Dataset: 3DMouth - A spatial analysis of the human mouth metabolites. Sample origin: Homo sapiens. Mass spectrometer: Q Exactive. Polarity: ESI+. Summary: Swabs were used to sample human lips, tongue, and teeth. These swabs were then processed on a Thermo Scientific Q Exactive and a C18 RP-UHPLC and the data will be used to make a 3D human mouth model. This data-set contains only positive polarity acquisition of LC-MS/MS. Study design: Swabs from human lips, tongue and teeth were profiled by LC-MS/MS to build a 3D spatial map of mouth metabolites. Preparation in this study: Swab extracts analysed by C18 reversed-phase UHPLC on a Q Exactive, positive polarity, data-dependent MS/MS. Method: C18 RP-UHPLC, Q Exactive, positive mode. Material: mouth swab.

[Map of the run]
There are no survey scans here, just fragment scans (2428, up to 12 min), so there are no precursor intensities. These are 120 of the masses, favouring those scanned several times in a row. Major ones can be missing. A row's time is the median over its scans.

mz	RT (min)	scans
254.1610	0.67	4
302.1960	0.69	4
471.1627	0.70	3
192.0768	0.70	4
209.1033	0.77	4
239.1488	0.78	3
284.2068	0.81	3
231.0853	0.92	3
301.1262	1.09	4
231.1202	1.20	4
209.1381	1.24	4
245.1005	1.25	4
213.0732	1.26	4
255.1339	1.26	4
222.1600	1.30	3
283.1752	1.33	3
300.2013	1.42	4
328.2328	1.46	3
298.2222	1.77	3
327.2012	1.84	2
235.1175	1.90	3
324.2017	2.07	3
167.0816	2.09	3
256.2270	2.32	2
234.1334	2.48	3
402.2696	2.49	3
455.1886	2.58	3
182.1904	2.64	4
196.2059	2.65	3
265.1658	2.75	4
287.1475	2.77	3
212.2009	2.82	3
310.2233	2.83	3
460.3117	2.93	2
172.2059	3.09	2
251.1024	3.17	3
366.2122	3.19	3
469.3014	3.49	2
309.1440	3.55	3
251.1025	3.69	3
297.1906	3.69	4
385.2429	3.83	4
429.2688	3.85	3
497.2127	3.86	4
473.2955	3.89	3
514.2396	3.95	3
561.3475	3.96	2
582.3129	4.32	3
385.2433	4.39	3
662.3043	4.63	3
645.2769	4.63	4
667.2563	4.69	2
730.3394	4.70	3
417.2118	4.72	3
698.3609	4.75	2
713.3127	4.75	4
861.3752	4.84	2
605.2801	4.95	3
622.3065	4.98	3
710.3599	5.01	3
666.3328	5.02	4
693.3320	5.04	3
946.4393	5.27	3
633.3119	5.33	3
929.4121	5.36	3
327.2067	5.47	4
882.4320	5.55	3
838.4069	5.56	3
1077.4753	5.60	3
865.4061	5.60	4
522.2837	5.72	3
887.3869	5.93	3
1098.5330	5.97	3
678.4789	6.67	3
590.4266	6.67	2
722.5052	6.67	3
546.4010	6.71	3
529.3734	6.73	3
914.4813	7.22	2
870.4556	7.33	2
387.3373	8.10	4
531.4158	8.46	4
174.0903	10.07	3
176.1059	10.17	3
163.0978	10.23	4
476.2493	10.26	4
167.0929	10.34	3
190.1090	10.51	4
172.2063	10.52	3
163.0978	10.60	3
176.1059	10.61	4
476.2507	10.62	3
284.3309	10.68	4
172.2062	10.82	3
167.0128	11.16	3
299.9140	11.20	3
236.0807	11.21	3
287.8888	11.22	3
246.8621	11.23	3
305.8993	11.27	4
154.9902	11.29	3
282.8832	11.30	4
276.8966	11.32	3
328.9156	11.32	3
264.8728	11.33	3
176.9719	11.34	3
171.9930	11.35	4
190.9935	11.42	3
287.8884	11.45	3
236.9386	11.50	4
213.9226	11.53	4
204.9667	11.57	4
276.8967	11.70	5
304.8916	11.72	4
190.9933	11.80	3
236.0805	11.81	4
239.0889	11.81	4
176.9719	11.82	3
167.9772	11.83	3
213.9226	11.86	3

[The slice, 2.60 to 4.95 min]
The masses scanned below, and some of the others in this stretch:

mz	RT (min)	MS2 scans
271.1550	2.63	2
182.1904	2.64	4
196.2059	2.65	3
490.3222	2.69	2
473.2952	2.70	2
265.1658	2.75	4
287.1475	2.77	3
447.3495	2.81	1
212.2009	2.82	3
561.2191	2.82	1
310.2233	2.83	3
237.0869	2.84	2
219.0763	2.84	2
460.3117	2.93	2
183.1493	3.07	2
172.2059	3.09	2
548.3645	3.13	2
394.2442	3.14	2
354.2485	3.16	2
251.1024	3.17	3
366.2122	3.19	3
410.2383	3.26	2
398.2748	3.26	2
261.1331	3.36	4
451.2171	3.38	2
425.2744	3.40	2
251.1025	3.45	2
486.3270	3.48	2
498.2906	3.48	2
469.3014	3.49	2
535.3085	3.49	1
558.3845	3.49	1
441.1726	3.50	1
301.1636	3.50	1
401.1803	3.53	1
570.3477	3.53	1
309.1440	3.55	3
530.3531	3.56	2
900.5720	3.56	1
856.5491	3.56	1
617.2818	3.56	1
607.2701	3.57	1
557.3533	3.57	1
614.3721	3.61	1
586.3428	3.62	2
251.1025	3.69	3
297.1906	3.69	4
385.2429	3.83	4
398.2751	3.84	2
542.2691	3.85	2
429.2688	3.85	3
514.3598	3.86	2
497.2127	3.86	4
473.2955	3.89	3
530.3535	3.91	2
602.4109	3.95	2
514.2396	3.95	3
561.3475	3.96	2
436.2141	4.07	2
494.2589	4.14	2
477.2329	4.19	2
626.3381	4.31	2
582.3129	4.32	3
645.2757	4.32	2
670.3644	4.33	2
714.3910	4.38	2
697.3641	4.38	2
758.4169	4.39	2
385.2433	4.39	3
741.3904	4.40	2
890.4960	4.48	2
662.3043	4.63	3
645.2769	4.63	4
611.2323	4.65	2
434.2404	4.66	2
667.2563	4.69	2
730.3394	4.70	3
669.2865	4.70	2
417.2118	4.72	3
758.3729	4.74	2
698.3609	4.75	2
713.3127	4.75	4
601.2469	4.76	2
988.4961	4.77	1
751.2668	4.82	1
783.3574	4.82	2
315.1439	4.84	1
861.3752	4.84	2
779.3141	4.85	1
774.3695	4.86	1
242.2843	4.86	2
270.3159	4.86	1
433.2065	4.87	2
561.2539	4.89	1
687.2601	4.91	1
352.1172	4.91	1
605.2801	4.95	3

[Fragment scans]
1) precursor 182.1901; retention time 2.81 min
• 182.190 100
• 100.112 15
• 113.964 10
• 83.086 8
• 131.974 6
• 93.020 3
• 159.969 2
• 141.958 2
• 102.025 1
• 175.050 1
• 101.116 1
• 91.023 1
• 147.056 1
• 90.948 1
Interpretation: Composition C12H24N+; not identified further.

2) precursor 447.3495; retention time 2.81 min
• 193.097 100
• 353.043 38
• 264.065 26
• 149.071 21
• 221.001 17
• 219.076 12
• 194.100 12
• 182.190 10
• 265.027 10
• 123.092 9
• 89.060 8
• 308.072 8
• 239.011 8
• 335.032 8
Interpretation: Low-mass fragments fit 89.060 C4H9O2+. Formula: undetermined. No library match.

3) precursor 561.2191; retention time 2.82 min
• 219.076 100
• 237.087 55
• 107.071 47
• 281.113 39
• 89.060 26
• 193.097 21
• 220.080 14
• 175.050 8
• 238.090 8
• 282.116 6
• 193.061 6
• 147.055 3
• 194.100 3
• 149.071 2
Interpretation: Low-mass fragments fit 107.071 C4H11O3+, 89.060 C4H9O2+. Possible markers: 89.060 (polyethylene glycol unit). Formula: undetermined. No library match.

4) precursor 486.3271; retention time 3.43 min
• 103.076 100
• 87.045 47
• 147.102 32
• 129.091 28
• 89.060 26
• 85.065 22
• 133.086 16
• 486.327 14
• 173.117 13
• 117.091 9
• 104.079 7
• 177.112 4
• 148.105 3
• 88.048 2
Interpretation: Tentatively C=CCOCCOCCOCCOCCOCCOCCOCCOCCOCCOC (C22H44O10, [M+NH4]+).
Chance of each structure for C22H44O10 [M+NH4]+:
C=CCOCCOCCOCCOCCOCCOCCOCCOCCOCCOC: 0.61
something else: 0.39
Peaks:
85.065: C5H9O+
87.045: C4H7O2+
89.060: C4H9O2+
103.076: C5H11O2+
117.091: C6H13O2+
129.091: C7H13O2+
147.102: C7H15O3+
173.117: C9H17O3+
486.327: C22H48NO10+ precursor

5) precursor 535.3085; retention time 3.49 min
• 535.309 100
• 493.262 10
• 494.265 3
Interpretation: Tentatively C=CCOCCOCCOCCOCCOCCOCCOCCOCCOCCOCCOC (C24H48O11, [M+Na]+). This scan alone may not settle the call.
Chance of each structure for C24H48O11 [M+Na]+:
C=CCOCCOCCOCCOCCOCCOCCOCCOCCOCCOCCOC: 0.51
something else: 0.49
Peaks:
493.262: C21H42NaO11+ loss of C3H6
535.309: C24H48NaO11+ precursor

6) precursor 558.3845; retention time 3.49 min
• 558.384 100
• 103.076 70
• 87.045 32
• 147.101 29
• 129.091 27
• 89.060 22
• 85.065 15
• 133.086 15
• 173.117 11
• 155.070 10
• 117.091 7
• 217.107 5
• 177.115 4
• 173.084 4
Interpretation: Likely formula C26H52O11 ([M+NH4]+, ion C26H56NO11+). This scan alone may not settle the call.
Chance of each structure:
COCCOCCOCCOCCOCCOCCOCCOCCOCCCCC(=O)OC(C)(C)C as [M+NH4]+ (in silico): 0.06
CCCNCCOCCOCCOCCOCCOCCOCCOCCOCCOCCOCCOC as [M+H]+: 0.05
something else: 0.89
Peaks:
85.065: C5H9O+
87.045: C4H7O2+
89.060: C4H9O2+
103.076: C5H11O2+
117.091: C6H13O2+
129.091: C7H13O2+
147.101: C7H15O3+
173.117: C9H17O3+
177.115: C8H17O4+
217.107: C10H17O5+
558.384: C26H56NO11+ precursor

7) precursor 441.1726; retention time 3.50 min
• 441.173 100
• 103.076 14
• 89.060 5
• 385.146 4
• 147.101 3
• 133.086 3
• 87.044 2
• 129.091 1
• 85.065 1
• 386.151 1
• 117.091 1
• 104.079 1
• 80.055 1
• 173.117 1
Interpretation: Best ion formula, uncertain: C19H30NaO10+. Another ion of the same compound would help confirm this.
Peaks:
85.065: C5H9O+
87.044: C4H7O2+
89.060: C4H9O2+
103.076: C5H11O2+
117.091: C6H13O2+
129.091: C7H13O2+
147.101: C7H15O3+
173.117: C9H17O3+
385.146: C16H26NaO9+ loss of C3H4O
441.173: C19H30NaO10+ precursor

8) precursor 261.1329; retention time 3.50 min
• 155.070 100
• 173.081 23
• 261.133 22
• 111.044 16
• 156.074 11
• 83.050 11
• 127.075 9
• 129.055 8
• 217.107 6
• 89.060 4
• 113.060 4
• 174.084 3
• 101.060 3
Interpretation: Best ion formula, uncertain: C12H21O6+. Possibly formed in the source.
Peaks:
83.050: C5H7O+
89.060: C4H9O2+
111.044: C6H7O2+
113.060: C6H9O2+
127.075: C7H11O2+
129.055: C6H9O3+
217.107: C10H17O5+ loss of C2H4O
261.133: C12H21O6+ precursor

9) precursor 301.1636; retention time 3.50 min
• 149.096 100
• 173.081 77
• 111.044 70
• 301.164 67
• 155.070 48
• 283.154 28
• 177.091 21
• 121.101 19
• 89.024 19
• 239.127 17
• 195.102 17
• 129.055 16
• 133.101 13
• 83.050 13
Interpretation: Best ion formula, uncertain: C15H25O6+.
Peaks:
83.050: C5H7O+
89.024: C3H5O3+
111.044: C6H7O2+
121.101: C9H13+
129.055: C6H9O3+
149.096: C10H13O+
195.102: C11H15O3+
239.127: C13H19O4+ loss of C2H6O2
283.154: C15H23O5+ loss of H2O
301.164: C15H25O6+ precursor

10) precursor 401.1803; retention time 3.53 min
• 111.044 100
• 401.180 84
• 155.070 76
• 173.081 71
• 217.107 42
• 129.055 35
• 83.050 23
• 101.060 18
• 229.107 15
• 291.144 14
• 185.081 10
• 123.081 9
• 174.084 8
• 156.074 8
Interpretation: Probably not a sample metabolite as such: magnesium adduct ion, MgC13H33N2O8S+.

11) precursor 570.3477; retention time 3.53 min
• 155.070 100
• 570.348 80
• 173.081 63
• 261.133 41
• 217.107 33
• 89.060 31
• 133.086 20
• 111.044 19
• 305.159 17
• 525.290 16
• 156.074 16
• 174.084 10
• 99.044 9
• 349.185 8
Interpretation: Losses from the precursor: C2H7N to 525.290. Low-mass fragments fit 89.060 C4H9O2+. Possible markers: 89.060 (polyethylene glycol unit). Formula: undetermined. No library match.

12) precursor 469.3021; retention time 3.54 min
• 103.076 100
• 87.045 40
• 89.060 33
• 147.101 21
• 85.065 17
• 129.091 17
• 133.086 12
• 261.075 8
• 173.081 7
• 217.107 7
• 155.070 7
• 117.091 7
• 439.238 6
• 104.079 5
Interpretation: Comes out with scan 4, and the two masses fit one molecule, C22H44O10, as [M+NH4]+ there and [M+H]+ here. So this ion is probably C22H45O10+.
Peaks:
85.065: C5H9O+
87.045: C4H7O2+
89.060: C4H9O2+
103.076: C5H11O2+
117.091: C6H13O2+
129.091: C7H13O2+
147.101: C7H15O3+
217.107: C10H17O5+

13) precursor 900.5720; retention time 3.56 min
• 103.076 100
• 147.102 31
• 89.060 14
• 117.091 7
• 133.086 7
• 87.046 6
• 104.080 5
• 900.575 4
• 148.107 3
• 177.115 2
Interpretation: Likely formula C40H82O20 ([M+NH4]+, ion C40H86NO20+).
Chance of each structure for C40H82O20 [M+NH4]+:
COCCOCCOCCOCCOCCOCCOCCOCCOCCOCCOCCOCCOCCOCCOCCOCCOCCOCCOCCOC (in silico): 0.17
something else: 0.83
Peaks:
87.046: C4H7O2+
89.060: C4H9O2+
103.076: C5H11O2+
117.091: C6H13O2+
147.102: C7H15O3+
900.575: C40H86NO20+ precursor

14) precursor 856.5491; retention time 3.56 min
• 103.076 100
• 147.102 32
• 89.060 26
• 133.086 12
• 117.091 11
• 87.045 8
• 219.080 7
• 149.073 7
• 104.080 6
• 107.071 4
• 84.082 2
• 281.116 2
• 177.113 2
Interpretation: Tentatively COCCOCCOCCOCCOCCOCCOCCOCCOCCOCCOCCOCCOCCOCCOCCOCCOCCOCCOC (C38H78O19, [M+NH4]+).
Chance of each structure for C38H78O19 [M+NH4]+:
COCCOCCOCCOCCOCCOCCOCCOCCOCCOCCOCCOCCOCCOCCOCCOCCOCCOCCOC: 0.65
something else: 0.35
Peaks:
87.045: C4H7O2+
89.060: C4H9O2+
103.076: C5H11O2+
107.071: C4H11O3+
117.091: C6H13O2+
147.102: C7H15O3+
219.080: C16H11O+

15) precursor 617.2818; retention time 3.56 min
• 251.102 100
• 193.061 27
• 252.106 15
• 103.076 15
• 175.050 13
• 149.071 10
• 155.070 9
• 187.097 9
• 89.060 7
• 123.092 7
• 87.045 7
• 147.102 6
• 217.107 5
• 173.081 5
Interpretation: Likely formula C15H20N2O5 ([2M+H]+, ion C30H41N4O10+). Another ion of the same compound would help confirm this.
Peaks:
87.045: C4H7O2+
89.060: C4H9O2+
103.076: C5H11O2+
123.092: C7H11N2+
147.102: C7H15O3+
149.071: C8H9N2O+
175.050: C9H7N2O2+
193.061: C9H9N2O3+

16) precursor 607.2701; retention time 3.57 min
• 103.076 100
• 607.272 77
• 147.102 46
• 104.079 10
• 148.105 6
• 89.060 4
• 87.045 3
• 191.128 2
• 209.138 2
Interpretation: Best ion formula, uncertain: C26H48KO13+. Another ion of the same compound would help confirm this.
Peaks:
89.060: C4H9O2+
103.076: C5H11O2+
147.102: C7H15O3+
607.272: C26H48KO13+ precursor

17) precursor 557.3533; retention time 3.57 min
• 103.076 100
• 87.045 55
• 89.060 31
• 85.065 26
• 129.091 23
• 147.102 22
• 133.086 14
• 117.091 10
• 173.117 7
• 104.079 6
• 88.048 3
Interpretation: Tentatively C=CCOCCOCCOCCOCCOCCOCCOCCOCCOCCOCCOCCOC (C26H52O12, [M+H]+). Likely class: Organooxygen compounds.
Chance of each structure for C26H52O12 [M+H]+:
C=CCOCCOCCOCCOCCOCCOCCOCCOCCOCCOCCOCCOC: 0.61
COCCOCCOCCOCCOCCOCCOCCOCCOCCOCCOC1CCCCO1: 0.06
C=COCCCOCCOCCOCCOCCOCCOCCOCCOCCOCCOCCOC: 0.03
something else: 0.30
Peaks:
85.065: C5H9O+
87.045: C4H7O2+
89.060: C4H9O2+
103.076: C5H11O2+
117.091: C6H13O2+
129.091: C7H13O2+
147.102: C7H15O3+
173.117: C9H17O3+

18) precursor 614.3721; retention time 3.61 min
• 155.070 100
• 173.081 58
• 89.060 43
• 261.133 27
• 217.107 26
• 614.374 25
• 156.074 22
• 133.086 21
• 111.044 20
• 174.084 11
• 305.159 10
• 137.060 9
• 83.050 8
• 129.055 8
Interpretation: Low-mass fragments fit 89.060 C4H9O2+. Possible markers: 89.060 (polyethylene glycol unit). Formula: undetermined. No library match.

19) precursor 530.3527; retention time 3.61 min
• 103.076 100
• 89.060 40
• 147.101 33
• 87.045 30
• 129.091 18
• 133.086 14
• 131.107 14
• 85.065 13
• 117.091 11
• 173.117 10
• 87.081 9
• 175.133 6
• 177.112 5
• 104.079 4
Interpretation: Comes out with scan 5, and the two masses fit one molecule, C24H48O11, as [M+Na]+ there and [M+NH4]+ here. Tentatively C=CCOCCOCCOCCOCCOCCOCCOCCOCCOCCOCCOC (C24H48O11, [M+NH4]+). Likely class: Organooxygen compounds.
Chance of each structure for C24H48O11 [M+NH4]+:
C=CCOCCOCCOCCOCCOCCOCCOCCOCCOCCOCCOC: 0.53
C=COCCCOCCOCCOCCOCCOCCOCCOCCOCCOCCOC: 0.03
something else: 0.44
Peaks:
85.065: C5H9O+
87.045: C4H7O2+
87.081: C5H11O+
89.060: C4H9O2+
103.076: C5H11O2+
117.091: C6H13O2+
129.091: C7H13O2+
131.107: C7H15O2+
147.101: C7H15O3+
173.117: C9H17O3+
175.133: C9H19O3+
177.112: C8H17O4+

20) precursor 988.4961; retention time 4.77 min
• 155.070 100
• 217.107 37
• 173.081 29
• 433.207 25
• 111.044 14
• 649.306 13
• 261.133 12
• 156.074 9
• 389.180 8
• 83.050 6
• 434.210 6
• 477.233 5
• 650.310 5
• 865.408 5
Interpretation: Likely formula C44H74O23 ([M+NH4]+, ion C44H78NO23+).
Peaks:
83.050: C5H7O+
111.044: C6H7O2+
217.107: C10H17O5+
261.133: C12H21O6+
649.306: C30H49O15+

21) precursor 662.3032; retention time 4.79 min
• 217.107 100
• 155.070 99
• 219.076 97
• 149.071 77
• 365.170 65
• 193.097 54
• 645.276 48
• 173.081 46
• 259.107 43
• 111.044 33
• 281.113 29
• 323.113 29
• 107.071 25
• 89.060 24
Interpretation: Best ion formula, uncertain: C31H44N5O11+.
Peaks:
89.060: C4H9O2+
107.071: C4H11O3+
111.044: C6H7O2+
149.071: C8H9N2O+
193.097: C10H13N2O2+
217.107: C10H17O5+
219.076: C11H11N2O3+
645.276: C31H41N4O11+ loss of NH3

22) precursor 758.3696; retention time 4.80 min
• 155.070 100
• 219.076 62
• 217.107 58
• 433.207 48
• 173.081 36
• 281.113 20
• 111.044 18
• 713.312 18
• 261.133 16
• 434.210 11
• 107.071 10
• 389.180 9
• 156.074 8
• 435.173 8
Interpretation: Losses from the precursor: C2H7N to 713.312. Low-mass fragments fit 107.071 C4H11O3+. Formula: undetermined. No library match.

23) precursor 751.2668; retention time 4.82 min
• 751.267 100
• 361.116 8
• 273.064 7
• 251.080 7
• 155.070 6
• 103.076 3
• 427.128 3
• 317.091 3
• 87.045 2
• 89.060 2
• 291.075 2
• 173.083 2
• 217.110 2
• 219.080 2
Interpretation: Low-mass fragments fit 89.060 C4H9O2+, 87.045 C4H7O2+. Possible markers: 89.060 (polyethylene glycol unit). Formula: undetermined. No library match.

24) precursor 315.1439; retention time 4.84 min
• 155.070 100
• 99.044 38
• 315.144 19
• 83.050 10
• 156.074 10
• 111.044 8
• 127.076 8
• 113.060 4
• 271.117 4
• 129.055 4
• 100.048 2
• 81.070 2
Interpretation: Tentative formulas, best first: C15H23O7+ 0.48. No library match.

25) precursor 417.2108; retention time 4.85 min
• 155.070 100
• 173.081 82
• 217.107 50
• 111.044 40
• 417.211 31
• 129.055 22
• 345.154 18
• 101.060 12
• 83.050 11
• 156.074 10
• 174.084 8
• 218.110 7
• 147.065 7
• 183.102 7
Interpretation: Likely formula C20H32O9 ([M+H]+, ion C20H33O9+).
Chance of each structure for C20H32O9 [M+H]+:
O=C1CCCCC(=O)OCCOCCOC(=O)CCCCC(=O)OCCCCO1 (in silico): 0.12
CC1CCOC(=O)CCCCC(=O)OCCOCCOC(=O)CCCCC(=O)O1 (in silico): 0.03
something else: 0.85
Peaks:
83.050: C5H7O+
101.060: C5H9O2+
111.044: C6H7O2+
129.055: C6H9O3+
147.065: C6H11O4+
183.102: C10H15O3+
217.107: C10H17O5+
345.154: C16H25O8+ loss of C4H8O
417.211: C20H33O9+ precursor

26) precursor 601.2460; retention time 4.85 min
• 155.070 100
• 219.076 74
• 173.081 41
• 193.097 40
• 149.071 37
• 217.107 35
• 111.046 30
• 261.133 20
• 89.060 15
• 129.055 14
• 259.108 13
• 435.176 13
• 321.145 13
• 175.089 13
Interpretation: Low-mass fragments fit 89.060 C4H9O2+. Possible markers: 89.060 (polyethylene glycol unit). Formula: undetermined. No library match.

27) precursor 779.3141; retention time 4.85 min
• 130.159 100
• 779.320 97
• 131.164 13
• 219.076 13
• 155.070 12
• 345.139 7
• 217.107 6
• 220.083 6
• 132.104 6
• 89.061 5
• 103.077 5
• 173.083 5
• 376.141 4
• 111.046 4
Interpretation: Low-mass fragments fit 130.159 C8H20N+, 89.061 C4H9O2+. Formula: undetermined. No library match.

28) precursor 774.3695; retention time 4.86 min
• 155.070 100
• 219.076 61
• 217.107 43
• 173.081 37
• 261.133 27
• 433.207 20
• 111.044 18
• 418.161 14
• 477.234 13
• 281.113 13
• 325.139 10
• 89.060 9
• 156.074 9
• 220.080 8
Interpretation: Low-mass fragments fit 89.060 C4H9O2+. Formula: undetermined. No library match.

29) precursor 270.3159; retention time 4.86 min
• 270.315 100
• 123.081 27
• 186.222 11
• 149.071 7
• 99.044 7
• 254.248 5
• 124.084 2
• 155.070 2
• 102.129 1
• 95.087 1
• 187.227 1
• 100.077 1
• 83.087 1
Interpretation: Best ion formula, uncertain: C18H40N+.

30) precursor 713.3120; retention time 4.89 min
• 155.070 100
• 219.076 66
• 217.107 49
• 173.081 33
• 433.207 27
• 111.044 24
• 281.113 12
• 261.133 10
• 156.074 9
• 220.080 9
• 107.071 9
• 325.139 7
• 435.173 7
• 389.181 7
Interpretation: Low-mass fragments fit 107.071 C4H11O3+. Formula: undetermined. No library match.

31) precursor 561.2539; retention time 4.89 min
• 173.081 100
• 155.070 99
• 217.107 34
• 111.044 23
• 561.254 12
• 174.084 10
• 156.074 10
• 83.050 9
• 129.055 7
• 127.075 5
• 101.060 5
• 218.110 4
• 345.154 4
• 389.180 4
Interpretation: Best ion formula, uncertain: C26H41O13+. Another ion of the same compound would help confirm this.
Peaks:
83.050: C5H7O+
101.060: C5H9O2+
111.044: C6H7O2+
127.075: C7H11O2+
129.055: C6H9O3+
217.107: C10H17O5+
345.154: C16H25O8+
561.254: C26H41O13+ precursor

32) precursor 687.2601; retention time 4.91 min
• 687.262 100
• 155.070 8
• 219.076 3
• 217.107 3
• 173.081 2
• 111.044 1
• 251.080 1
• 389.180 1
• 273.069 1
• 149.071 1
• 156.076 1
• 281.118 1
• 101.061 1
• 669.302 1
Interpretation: Best ion formula, uncertain: C30H48KO15+. Another ion of the same compound would help confirm this.
Peaks:
101.061: C5H9O2+
111.044: C6H7O2+
217.107: C10H17O5+
251.080: C9H15O8+
389.180: C18H29O9+
687.262: C30H48KO15+ precursor

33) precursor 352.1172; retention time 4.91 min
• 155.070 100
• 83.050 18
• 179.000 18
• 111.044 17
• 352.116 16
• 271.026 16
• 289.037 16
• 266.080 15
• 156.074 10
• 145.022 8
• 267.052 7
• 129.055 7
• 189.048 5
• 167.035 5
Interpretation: Best ion formula, uncertain: C18H19NNaO5+.
Peaks:
83.050: C5H7O+
111.044: C6H7O2+
167.035: C8H7O4+
352.116: C18H19NNaO5+ precursor

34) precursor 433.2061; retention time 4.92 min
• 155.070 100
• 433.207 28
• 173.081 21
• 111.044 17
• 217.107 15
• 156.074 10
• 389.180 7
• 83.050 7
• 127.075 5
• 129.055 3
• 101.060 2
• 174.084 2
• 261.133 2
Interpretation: Tentatively 1,4,7,14,17,20-hexaoxacyclohexacosane-8,13,21,26-tetrone, O=C1CCCCC(=O)OCCOCCOC(=O)CCCCC(=O)OCCOCCO1 (C20H32O10, [M+H]+). Likely class: Carboxylic acids and derivatives.
Chance of each structure for C20H32O10 [M+H]+:
1,4,7,14,17,20-hexaoxacyclohexacosane-8,13,21,26-tetrone, O=C1CCCCC(=O)OCCOCCOC(=O)CCCCC(=O)OCCOCCO1: 0.67
something else: 0.33
Peaks:
83.050: C5H7O+
111.044: C6H7O2+
127.075: C7H11O2+
217.107: C10H17O5+
389.180: C18H29O9+ loss of C2H4O
433.207: C20H33O10+ precursor

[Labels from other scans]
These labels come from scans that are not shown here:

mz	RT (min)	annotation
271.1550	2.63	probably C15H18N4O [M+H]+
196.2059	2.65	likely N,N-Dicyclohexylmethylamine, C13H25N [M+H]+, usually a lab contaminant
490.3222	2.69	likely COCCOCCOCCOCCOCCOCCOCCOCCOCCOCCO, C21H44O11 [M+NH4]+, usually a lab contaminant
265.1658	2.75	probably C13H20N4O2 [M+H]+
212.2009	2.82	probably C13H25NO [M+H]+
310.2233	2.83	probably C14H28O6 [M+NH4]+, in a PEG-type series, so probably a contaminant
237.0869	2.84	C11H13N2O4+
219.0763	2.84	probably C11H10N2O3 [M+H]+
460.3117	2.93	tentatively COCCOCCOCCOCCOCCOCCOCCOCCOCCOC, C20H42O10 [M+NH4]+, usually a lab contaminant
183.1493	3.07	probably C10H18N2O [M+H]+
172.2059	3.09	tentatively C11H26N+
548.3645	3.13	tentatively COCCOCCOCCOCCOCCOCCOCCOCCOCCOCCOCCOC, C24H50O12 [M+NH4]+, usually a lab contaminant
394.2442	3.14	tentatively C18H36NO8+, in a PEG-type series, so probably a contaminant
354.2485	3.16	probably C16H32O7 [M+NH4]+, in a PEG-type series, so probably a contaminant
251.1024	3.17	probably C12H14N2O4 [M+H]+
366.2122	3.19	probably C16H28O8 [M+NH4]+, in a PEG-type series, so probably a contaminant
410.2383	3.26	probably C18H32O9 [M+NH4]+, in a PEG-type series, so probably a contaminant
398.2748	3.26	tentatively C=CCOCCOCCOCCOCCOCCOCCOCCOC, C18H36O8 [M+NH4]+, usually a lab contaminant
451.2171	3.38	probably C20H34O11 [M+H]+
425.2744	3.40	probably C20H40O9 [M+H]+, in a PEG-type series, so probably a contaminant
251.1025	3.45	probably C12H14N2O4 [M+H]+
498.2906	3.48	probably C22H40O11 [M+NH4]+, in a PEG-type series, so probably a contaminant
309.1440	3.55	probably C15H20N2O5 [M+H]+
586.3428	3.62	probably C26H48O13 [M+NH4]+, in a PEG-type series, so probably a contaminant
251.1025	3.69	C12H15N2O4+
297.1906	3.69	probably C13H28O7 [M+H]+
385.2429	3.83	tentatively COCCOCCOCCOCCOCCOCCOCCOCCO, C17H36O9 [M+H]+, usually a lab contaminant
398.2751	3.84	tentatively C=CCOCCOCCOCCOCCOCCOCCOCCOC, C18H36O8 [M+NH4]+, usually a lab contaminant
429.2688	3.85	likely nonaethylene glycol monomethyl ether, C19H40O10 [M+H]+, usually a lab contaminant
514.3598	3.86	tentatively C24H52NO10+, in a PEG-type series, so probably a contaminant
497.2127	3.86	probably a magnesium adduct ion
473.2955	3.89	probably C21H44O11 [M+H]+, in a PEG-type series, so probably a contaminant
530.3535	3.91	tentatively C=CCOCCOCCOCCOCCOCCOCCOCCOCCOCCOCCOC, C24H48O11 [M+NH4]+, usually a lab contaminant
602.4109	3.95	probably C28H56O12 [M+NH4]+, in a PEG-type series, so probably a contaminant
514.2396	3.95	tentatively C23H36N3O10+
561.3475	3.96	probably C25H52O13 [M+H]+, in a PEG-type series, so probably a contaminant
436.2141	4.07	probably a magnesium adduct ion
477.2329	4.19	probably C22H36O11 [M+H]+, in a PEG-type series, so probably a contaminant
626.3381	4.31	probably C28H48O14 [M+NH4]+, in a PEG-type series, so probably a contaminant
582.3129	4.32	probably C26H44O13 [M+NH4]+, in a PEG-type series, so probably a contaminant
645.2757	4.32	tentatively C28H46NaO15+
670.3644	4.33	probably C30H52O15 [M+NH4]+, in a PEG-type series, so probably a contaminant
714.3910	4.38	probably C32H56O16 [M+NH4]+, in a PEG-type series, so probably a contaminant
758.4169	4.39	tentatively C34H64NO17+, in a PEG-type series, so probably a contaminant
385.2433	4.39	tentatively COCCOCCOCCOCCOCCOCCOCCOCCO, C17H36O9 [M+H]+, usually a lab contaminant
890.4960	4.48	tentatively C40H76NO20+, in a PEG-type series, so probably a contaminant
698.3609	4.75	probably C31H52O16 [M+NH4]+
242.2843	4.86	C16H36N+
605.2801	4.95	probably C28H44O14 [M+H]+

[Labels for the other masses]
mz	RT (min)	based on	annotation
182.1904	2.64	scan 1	probably C12H24N+
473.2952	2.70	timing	probably [M+H]+ of the molecule that gives 490.3222 (likely COCCOCCOCCOCCOCCOCCOCCOCCOCCOCCO), usually a lab contaminant
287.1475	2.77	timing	probably [M+Na]+ of the molecule that gives 265.1658 (C13H20N4O2)
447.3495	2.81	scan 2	not assigned
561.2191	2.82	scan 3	not assigned
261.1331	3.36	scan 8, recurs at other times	tentatively C12H21O6+ (perhaps background, or a peak's tail)
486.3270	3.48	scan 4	tentatively C=CCOCCOCCOCCOCCOCCOCCOCCOCCOCCOC, C22H44O10 [M+NH4]+, usually a lab contaminant
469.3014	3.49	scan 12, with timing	probably [M+H]+ of the molecule that gives 486.3270 (tentatively C=CCOCCOCCOCCOCCOCCOCCOCCOCCOCCOC), usually a lab contaminant
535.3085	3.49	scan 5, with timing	probably [M+Na]+ of the molecule that gives 530.3531 (tentatively C=CCOCCOCCOCCOCCOCCOCCOCCOCCOCCOCCOC), usually a lab contaminant
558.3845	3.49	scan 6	probably C26H52O11 [M+NH4]+, in a PEG-type series, so probably a contaminant
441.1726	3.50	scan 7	tentatively C19H30NaO10+
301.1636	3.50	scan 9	tentatively C15H25O6+
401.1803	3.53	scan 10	probably a magnesium adduct ion
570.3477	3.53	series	probably an ethoxylated polymer, one of a series with steps of C2H4O
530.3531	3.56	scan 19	tentatively C=CCOCCOCCOCCOCCOCCOCCOCCOCCOCCOCCOC, C24H48O11 [M+NH4]+, usually a lab contaminant
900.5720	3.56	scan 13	probably C40H82O20 [M+NH4]+
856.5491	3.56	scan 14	tentatively COCCOCCOCCOCCOCCOCCOCCOCCOCCOCCOCCOCCOCCOCCOCCOCCOCCOCCOC, C38H78O19 [M+NH4]+, usually a lab contaminant
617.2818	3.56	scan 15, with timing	probably [2M+H]+ of the molecule that gives 309.1440 (C15H20N2O5)
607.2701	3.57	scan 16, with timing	probably [M+K]+ of the molecule that gives 586.3428 (C26H48O13), in a PEG-type series, so probably a contaminant
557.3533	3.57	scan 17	tentatively C=CCOCCOCCOCCOCCOCCOCCOCCOCCOCCOCCOCCOC, C26H52O12 [M+H]+, usually a lab contaminant
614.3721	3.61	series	probably an ethoxylated polymer, one of a series with steps of C2H4O
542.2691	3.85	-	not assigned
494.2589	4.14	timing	probably [M+NH4]+ of the molecule that gives 477.2329 (C22H36O11), in a PEG-type series, so probably a contaminant
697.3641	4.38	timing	probably [M+H]+ of the molecule that gives 714.3910 (C32H56O16), in a PEG-type series, so probably a contaminant
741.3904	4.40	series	probably an ethoxylated polymer, one of a series with steps of C2H4O
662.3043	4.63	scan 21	tentatively C31H44N5O11+
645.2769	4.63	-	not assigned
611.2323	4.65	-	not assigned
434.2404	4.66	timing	probably [M+NH4]+ of the molecule that gives 417.2118 (C20H32O9)
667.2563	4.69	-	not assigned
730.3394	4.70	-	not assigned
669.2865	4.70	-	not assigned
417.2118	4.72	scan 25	probably C20H32O9 [M+H]+
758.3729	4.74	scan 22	not assigned
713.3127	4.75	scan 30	not assigned
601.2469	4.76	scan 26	not assigned
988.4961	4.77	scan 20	probably C44H74O23 [M+NH4]+
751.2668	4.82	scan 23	not assigned
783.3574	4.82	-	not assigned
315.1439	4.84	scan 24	not assigned
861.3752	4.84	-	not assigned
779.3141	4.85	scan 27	not assigned
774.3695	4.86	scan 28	not assigned
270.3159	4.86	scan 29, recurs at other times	tentatively C18H40N+ (perhaps background, or a peak's tail)
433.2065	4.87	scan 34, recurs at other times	tentatively 1,4,7,14,17,20-hexaoxacyclohexacosane-8,13,21,26-tetrone, C20H32O10 [M+H]+, usually a lab contaminant (perhaps background, or a peak's tail)
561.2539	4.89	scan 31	tentatively C26H41O13+
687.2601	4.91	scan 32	tentatively C30H48KO15+
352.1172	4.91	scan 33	tentatively C18H19NNaO5+

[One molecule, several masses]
- At 2.69 min, 2 masses probably come from one molecule, likely COCCOCCOCCOCCOCCOCCOCCOCCOCCOCCO (C21H44O11), usually a lab contaminant: 490.3222 [M+NH4]+ and 473.2952 [M+H]+.
- At 2.75 min, 2 masses probably come from one molecule, C13H20N4O2: 265.1658 [M+H]+ and 287.1475 [M+Na]+.
- At 3.48 min, 2 masses probably come from one molecule, tentatively C=CCOCCOCCOCCOCCOCCOCCOCCOCCOCCOC (C22H44O10), usually a lab contaminant: 486.3270 [M+NH4]+ and 469.3014 [M+H]+.
- At 3.55 min, 2 masses probably come from one molecule, C15H20N2O5: 309.1440 [M+H]+ and 617.2818 [2M+H]+.
- At 3.56 min, 2 masses probably come from one molecule, tentatively C=CCOCCOCCOCCOCCOCCOCCOCCOCCOCCOCCOC (C24H48O11), usually a lab contaminant: 530.3531 [M+NH4]+ and 535.3085 [M+Na]+.
- At 3.62 min, 2 masses probably come from one molecule, C26H48O13, in a PEG-type series, so probably a contaminant: 586.3428 [M+NH4]+ and 607.2701 [M+K]+.
- At 4.19 min, 2 masses probably come from one molecule, C22H36O11, in a PEG-type series, so probably a contaminant: 477.2329 [M+H]+ and 494.2589 [M+NH4]+.
- At 4.38 min, 2 masses probably come from one molecule, C32H56O16, in a PEG-type series, so probably a contaminant: 714.3910 [M+NH4]+ and 697.3641 [M+H]+.
- At 4.72 min, 2 masses probably come from one molecule, C20H32O9: 417.2118 [M+H]+ and 434.2404 [M+NH4]+.